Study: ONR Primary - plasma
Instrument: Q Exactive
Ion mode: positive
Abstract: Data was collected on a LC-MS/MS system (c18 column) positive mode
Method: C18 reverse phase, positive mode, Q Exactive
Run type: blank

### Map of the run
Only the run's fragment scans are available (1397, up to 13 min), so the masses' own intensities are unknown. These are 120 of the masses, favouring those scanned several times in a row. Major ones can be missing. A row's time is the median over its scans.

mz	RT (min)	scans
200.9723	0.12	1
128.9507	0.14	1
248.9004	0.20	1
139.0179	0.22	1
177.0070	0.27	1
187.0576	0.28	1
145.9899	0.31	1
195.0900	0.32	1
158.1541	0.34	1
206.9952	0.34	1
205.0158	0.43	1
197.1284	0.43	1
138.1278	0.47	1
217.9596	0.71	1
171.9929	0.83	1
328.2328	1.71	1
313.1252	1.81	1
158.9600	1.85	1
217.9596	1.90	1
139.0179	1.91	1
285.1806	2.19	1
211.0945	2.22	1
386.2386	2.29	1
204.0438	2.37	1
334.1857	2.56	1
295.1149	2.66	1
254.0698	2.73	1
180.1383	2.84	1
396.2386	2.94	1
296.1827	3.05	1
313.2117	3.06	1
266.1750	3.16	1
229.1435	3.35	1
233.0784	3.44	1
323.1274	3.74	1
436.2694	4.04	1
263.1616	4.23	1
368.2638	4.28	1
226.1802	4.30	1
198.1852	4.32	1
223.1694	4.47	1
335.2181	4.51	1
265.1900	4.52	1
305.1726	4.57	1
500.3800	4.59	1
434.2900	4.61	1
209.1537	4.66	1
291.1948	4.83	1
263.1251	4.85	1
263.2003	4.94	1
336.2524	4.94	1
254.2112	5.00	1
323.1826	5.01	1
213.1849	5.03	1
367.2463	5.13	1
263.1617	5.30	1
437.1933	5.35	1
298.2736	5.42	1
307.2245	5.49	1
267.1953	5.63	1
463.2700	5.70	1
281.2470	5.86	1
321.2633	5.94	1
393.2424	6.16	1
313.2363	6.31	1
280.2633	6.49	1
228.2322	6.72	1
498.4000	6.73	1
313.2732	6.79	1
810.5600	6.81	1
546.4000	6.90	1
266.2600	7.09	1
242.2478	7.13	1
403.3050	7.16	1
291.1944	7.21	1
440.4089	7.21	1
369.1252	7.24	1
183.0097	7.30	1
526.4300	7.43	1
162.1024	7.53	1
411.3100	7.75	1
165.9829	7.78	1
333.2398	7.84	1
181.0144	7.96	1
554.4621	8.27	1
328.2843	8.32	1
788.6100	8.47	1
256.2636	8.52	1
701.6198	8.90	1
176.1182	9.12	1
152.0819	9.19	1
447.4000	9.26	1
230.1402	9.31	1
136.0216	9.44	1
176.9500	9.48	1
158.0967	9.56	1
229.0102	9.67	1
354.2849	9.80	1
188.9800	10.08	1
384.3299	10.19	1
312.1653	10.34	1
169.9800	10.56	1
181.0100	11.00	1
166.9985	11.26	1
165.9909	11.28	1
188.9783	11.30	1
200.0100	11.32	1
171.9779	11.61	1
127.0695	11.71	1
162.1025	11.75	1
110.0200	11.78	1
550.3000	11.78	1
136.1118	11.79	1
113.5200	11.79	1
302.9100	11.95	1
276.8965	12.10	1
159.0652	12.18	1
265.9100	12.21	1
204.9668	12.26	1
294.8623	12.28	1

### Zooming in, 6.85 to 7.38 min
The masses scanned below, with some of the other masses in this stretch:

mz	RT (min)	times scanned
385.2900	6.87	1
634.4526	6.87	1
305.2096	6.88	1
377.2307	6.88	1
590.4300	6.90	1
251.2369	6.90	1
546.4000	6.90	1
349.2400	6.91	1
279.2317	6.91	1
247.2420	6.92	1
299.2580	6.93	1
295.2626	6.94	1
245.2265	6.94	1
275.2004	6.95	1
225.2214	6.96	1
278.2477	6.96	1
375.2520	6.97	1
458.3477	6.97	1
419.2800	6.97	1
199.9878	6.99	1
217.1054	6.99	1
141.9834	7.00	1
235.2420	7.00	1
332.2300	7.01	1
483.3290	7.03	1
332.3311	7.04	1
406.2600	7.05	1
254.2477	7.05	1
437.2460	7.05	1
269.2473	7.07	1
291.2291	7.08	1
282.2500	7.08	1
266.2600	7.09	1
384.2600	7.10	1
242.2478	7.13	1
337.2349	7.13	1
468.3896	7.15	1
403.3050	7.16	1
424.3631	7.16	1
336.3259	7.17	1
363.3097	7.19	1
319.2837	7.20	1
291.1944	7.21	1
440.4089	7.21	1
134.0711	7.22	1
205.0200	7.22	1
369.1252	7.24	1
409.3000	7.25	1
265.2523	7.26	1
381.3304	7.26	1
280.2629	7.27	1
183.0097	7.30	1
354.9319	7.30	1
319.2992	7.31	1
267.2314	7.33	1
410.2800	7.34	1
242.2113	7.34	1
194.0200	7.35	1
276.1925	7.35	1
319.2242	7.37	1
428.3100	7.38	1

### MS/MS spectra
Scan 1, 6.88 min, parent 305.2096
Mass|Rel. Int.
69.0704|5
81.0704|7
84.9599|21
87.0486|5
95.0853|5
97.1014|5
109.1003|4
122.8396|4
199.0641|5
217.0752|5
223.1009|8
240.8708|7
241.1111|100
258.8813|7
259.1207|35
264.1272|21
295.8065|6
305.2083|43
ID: Low-mass fragments fit 81.0704 C6H9+, 69.0704 C5H9+. No confident formula. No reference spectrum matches.

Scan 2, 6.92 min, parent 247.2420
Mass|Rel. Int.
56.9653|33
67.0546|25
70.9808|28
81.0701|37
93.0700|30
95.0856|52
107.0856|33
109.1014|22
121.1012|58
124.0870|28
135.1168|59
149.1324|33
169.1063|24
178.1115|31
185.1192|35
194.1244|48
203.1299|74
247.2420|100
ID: Ion formula C18H31+; adduct and structure open.
Assigned peaks:
- 247.2420: C18H31+ (precursor)
- 149.1324: C11H17+ (C7H14 lost)
- 135.1168: C10H15+
- 121.1012: C9H13+
- 109.1014: C8H13+
- 107.0856: C8H11+
- 95.0856: C7H11+
- 93.0700: C7H9+
- 81.0701: C6H9+
- 67.0546: C5H7+

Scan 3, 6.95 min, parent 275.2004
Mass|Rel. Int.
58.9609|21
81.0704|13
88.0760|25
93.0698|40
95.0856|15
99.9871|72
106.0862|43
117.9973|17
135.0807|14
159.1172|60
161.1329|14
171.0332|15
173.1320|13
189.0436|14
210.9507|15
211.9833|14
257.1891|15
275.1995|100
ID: Ion formula probably C18H27O2+.

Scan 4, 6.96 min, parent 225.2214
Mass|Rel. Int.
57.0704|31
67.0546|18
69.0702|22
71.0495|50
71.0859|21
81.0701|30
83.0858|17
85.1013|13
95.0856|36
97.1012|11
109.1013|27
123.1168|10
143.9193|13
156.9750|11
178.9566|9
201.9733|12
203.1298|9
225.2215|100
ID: Ion formula C15H29O+; adduct and structure open.
Assigned peaks:
- 225.2215: C15H29O+ (precursor)
- 123.1168: C9H15+
- 109.1013: C8H13+
- 97.1012: C7H13+
- 95.0856: C7H11+
- 85.1013: C6H13+
- 83.0858: C6H11+
- 81.0701: C6H9+
- 71.0859: C5H11+
- 71.0495: C4H7O+
- 69.0702: C5H9+
- 67.0546: C5H7+
- 57.0704: C4H9+

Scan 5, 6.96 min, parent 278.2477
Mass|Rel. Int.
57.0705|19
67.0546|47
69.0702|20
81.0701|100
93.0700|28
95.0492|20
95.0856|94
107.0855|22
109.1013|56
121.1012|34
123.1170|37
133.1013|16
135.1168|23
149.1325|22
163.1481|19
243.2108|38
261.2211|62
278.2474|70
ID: Ion formula C18H32NO+; adduct and structure open.
Assigned peaks:
- 278.2474: C18H32NO+ (precursor)
- 261.2211: C18H29O+ (NH3 lost)
- 243.2108: C18H27+ (H2O + NH3 lost)
- 163.1481: C12H19+
- 149.1325: C11H17+
- 135.1168: C10H15+
- 133.1013: C10H13+
- 123.1170: C9H15+
- 121.1012: C9H13+
- 109.1013: C8H13+
- 107.0855: C8H11+
- 95.0856: C7H11+
- 95.0492: C6H7O+
- 93.0700: C7H9+
- 81.0701: C6H9+
- 69.0702: C5H9+
- 67.0546: C5H7+
- 57.0705: C4H9+

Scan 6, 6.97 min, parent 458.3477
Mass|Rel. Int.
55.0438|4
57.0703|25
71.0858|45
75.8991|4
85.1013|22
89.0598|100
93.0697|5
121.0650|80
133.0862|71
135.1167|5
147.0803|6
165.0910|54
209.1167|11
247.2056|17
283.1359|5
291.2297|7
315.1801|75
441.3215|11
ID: Ion formula C25H48NO6+; adduct and structure open. Likely class: Benzene and substituted derivatives.
Assigned peaks:
- 441.3215: C25H45O6+ (NH3 lost)
- 315.1801: C16H27O6+
- 247.2056: C17H27O+
- 209.1167: C12H17O3+
- 165.0910: C10H13O2+
- 147.0803: C10H11O+
- 135.1167: C10H15+
- 121.0650: C8H9O+
- 93.0697: C7H9+
- 85.1013: C6H13+
- 71.0858: C5H11+
- 57.0703: C4H9+

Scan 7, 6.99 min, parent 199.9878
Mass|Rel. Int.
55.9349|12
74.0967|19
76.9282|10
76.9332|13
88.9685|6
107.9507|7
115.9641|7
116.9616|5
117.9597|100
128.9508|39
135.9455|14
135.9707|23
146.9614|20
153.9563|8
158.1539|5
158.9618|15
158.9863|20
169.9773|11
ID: Reads as inorganic or metal-containing ion.

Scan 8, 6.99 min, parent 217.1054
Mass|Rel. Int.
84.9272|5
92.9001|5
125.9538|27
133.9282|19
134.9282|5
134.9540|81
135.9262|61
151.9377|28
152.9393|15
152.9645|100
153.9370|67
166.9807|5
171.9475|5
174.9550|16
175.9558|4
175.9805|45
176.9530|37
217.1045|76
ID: Reads as inorganic or metal-containing ion.

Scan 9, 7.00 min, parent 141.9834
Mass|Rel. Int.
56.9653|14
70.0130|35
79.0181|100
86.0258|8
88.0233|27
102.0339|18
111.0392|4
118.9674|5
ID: Low-mass fragments fit 79.0181 C5H3O+. No confident formula. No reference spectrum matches.

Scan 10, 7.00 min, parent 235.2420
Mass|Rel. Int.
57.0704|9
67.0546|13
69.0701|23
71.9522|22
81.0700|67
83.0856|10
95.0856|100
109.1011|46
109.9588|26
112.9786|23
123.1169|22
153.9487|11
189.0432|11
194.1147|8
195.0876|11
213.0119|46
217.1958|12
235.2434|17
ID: Ion formula C17H31+; adduct and structure open.
Assigned peaks:
- 235.2434: C17H31+ (precursor)
- 123.1169: C9H15+
- 109.1011: C8H13+
- 95.0856: C7H11+
- 83.0856: C6H11+
- 81.0700: C6H9+
- 69.0701: C5H9+
- 67.0546: C5H7+
- 57.0704: C4H9+

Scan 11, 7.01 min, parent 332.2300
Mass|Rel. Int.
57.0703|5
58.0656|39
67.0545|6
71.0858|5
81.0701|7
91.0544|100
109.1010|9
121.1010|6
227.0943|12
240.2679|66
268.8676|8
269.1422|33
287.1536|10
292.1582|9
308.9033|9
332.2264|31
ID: Low-mass fragments fit 121.1010 C9H13+, 109.1010 C8H13+, 91.0544 C7H7+, 81.0701 C6H9+, 67.0545 C5H7+, 58.0656 C3H8N+, 57.0703 C4H9+. No confident formula. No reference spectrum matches.

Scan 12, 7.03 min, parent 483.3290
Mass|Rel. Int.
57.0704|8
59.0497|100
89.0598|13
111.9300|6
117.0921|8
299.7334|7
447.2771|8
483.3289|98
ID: Low-mass fragments fit 89.0598 C4H9O2+, 59.0497 C3H7O+, 57.0704 C4H9+. Ranked ion formulas (unconfirmed): C31H47O2S+ 0.49; C25H48NaO7+ 0.10. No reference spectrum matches.

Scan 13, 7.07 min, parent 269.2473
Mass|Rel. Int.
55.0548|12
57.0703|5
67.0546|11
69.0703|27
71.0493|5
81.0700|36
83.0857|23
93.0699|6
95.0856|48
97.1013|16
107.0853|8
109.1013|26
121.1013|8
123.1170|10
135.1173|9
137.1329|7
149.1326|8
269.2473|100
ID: Ion formula C17H33O2+; adduct and structure open.
Assigned peaks:
- 269.2473: C17H33O2+ (precursor)
- 137.1329: C10H17+
- 135.1173: C10H15+
- 123.1170: C9H15+
- 121.1013: C9H13+
- 109.1013: C8H13+
- 107.0853: C8H11+
- 97.1013: C7H13+
- 95.0856: C7H11+
- 93.0699: C7H9+
- 83.0857: C6H11+
- 81.0700: C6H9+
- 71.0493: C4H7O+
- 69.0703: C5H9+
- 67.0546: C5H7+
- 57.0703: C4H9+
- 55.0548: C4H7+

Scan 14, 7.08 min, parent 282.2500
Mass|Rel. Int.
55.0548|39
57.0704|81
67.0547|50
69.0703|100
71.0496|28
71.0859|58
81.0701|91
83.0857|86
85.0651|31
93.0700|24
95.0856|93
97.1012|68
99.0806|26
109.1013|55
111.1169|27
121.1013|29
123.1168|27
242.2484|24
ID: Low-mass fragments fit 81.0701 C6H9+, 71.0859 C5H11+, 71.0496 C4H7O+, 69.0703 C5H9+, 67.0547 C5H7+, 57.0704 C4H9+, 55.0548 C4H7+. No confident formula. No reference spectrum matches.

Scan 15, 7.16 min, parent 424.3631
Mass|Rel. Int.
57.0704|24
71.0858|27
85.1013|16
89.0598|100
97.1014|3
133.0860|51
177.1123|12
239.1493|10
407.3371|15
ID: Tentatively Laureth-5, CCCCCCCCCCCCOCCOCCOCCOCCOCCO or a related isomer (C22H46O6, [M+NH4]+).
Assigned peaks:
- 407.3371: C22H47O6+ (NH3 lost)
- 239.1493: C10H23O6+
- 85.1013: C6H13+
- 71.0858: C5H11+
- 57.0704: C4H9+

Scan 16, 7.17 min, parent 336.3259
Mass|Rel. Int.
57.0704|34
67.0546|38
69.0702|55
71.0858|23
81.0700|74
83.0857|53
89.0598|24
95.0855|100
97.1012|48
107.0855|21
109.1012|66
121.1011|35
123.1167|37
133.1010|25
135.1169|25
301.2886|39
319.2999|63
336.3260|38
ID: A weak lead: FA 22:2 amide, C22H41NO, [M+H]+.
Assigned peaks:
- 336.3260: C22H42NO+ (precursor)
- 319.2999: C22H39O+ (NH3 lost)
- 301.2886: C22H37+ (H2O + NH3 lost)
- 135.1169: C10H15+
- 133.1010: C10H13+
- 123.1167: C9H15+
- 121.1011: C9H13+
- 109.1012: C8H13+
- 107.0855: C8H11+
- 97.1012: C7H13+
- 95.0855: C7H11+
- 83.0857: C6H11+
- 81.0700: C6H9+
- 71.0858: C5H11+
- 69.0702: C5H9+
- 67.0546: C5H7+
- 57.0704: C4H9+

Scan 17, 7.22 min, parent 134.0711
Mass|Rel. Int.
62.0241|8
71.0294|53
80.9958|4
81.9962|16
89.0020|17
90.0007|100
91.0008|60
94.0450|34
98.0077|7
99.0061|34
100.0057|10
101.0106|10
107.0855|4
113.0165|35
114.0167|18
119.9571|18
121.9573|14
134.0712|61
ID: Ion formula probably C7H8N3+. This spectrum alone may not be enough to confirm it. Much of the strong signal is not assigned to this ion.

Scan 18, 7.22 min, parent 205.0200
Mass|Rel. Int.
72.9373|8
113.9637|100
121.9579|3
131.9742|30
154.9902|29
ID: Reads as inorganic or metal-containing ion.

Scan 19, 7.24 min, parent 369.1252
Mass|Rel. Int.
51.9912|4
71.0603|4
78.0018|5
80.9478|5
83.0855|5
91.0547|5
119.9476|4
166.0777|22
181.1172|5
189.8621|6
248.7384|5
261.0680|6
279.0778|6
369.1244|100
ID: Likely formula C21H21O4P ([M+H]+, ion C21H22O4P+).
Assigned peaks:
- 369.1244: C21H22O4P+ (precursor)
- 279.0778: C14H16O4P+ (C7H6 lost)
- 261.0680: C14H14O3P+
- 166.0777: C13H10+•
- 91.0547: C7H7+
- 83.0855: C6H11+

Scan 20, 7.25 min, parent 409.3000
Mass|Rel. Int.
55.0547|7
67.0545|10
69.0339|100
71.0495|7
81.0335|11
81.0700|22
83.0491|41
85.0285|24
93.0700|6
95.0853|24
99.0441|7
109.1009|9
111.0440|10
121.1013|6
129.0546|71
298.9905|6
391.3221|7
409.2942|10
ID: Low-mass fragments fit 129.0546 C6H9O3+, 121.1013 C9H13+, 111.0440 C6H7O2+, 109.1009 C8H13+, 99.0441 C5H7O2+, 95.0853 C7H11+, 93.0700 C7H9+, 85.0285 C4H5O2+, 83.0491 C5H7O+, 81.0700 C6H9+, 81.0335 C5H5O+, 71.0495 C4H7O+, 69.0339 C4H5O+, 67.0545 C5H7+, 55.0547 C4H7+. No confident formula. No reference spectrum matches.

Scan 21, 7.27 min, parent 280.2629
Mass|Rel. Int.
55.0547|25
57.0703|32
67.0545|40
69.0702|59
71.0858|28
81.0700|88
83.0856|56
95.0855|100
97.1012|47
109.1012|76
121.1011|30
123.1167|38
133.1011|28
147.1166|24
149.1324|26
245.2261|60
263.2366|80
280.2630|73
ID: Ion formula C18H34NO+; adduct and structure open.
Assigned peaks:
- 280.2630: C18H34NO+ (precursor)
- 263.2366: C18H31O+ (NH3 lost)
- 245.2261: C18H29+ (H2O + NH3 lost)
- 149.1324: C11H17+
- 147.1166: C11H15+
- 133.1011: C10H13+
- 123.1167: C9H15+
- 121.1011: C9H13+
- 109.1012: C8H13+
- 97.1012: C7H13+
- 95.0855: C7H11+
- 83.0856: C6H11+
- 81.0700: C6H9+
- 71.0858: C5H11+
- 69.0702: C5H9+
- 67.0545: C5H7+
- 57.0703: C4H9+
- 55.0547: C4H7+

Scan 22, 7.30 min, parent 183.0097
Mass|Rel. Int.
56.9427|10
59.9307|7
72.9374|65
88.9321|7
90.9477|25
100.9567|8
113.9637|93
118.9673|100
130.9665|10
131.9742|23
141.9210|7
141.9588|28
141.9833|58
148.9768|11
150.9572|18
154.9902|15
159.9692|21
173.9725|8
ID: Reads as inorganic or metal-containing ion.

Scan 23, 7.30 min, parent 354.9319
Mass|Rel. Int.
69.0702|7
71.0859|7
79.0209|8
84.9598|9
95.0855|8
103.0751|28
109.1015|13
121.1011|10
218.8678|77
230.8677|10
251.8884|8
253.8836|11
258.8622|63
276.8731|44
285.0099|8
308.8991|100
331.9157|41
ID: Reads as inorganic or metal-containing ion.

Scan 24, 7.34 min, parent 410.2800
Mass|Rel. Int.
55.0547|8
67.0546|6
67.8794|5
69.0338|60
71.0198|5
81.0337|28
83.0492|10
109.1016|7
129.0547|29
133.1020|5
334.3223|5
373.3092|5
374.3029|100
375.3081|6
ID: Losses from the precursor: HCl to 374.3029. Low-mass fragments fit 129.0547 C6H9O3+, 109.1016 C8H13+, 83.0492 C5H7O+, 81.0337 C5H5O+, 69.0338 C4H5O+, 67.0546 C5H7+, 55.0547 C4H7+. No confident formula. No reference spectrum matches.

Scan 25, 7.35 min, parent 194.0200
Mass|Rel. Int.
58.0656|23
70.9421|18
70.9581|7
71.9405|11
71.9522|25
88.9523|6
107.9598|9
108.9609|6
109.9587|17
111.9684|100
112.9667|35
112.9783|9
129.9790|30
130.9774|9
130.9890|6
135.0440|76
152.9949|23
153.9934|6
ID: Reads as inorganic or metal-containing ion.

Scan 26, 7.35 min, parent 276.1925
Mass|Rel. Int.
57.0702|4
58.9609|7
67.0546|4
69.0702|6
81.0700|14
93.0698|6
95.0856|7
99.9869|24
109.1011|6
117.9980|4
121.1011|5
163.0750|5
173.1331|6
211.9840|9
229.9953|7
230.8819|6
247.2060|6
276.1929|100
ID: Low-mass fragments fit 121.1011 C9H13+, 109.1011 C8H13+, 95.0856 C7H11+, 93.0698 C7H9+, 81.0700 C6H9+, 69.0702 C5H9+, 67.0546 C5H7+, 57.0702 C4H9+. No confident formula. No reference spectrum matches.

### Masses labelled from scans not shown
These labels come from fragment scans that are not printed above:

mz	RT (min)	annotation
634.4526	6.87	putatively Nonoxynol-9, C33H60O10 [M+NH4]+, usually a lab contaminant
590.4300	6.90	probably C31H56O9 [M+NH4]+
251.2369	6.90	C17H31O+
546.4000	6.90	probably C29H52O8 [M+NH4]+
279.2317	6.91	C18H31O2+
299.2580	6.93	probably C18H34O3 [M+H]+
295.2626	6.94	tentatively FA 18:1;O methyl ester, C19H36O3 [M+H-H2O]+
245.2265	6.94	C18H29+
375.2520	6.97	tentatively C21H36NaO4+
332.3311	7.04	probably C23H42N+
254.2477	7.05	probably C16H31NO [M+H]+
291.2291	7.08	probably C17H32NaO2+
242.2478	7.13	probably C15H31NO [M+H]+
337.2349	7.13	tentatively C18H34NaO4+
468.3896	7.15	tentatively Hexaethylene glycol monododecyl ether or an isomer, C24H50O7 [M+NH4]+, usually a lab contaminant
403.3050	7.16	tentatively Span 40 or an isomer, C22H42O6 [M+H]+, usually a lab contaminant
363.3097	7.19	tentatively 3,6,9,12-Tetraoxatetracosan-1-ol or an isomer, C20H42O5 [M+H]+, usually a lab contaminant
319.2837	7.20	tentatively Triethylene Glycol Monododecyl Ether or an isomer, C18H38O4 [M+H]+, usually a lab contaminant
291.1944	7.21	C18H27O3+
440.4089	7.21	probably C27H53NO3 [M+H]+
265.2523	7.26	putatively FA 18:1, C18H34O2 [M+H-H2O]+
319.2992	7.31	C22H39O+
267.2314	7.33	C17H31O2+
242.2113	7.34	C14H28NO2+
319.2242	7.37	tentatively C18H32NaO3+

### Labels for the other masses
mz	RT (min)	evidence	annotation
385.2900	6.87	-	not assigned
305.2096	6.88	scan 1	not assigned
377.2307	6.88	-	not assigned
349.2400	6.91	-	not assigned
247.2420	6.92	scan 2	C18H31+
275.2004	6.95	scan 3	tentatively C18H27O2+
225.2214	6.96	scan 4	C15H29O+
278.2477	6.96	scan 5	C18H32NO+
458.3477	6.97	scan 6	C25H48NO6+
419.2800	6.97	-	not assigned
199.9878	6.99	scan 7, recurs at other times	probably an inorganic or metal-containing ion (perhaps background, or a peak's tail)
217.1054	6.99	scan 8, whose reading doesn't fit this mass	not assigned
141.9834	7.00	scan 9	not assigned
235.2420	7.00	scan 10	C17H31+
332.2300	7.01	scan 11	not assigned
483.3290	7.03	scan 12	not assigned
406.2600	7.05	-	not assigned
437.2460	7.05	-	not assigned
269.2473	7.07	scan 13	C17H33O2+
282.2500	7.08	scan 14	not assigned
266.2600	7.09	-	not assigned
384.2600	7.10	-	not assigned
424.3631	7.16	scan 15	tentatively Laureth-5 or an isomer, C22H46O6 [M+NH4]+, usually a lab contaminant
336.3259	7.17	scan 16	tentatively FA 22:2 amide, C22H41NO [M+H]+, usually a lab contaminant
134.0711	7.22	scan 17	tentatively C7H8N3+ (the spectrum may be mixed)
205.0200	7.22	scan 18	probably an inorganic or metal-containing ion
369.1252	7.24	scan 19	probably C21H21O4P [M+H]+
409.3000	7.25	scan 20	not assigned
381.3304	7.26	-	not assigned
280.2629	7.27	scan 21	C18H34NO+
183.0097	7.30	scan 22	probably an inorganic or metal-containing ion
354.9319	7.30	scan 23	probably an inorganic or metal-containing ion
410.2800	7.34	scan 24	not assigned
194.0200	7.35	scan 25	probably an inorganic or metal-containing ion
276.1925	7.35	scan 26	not assigned
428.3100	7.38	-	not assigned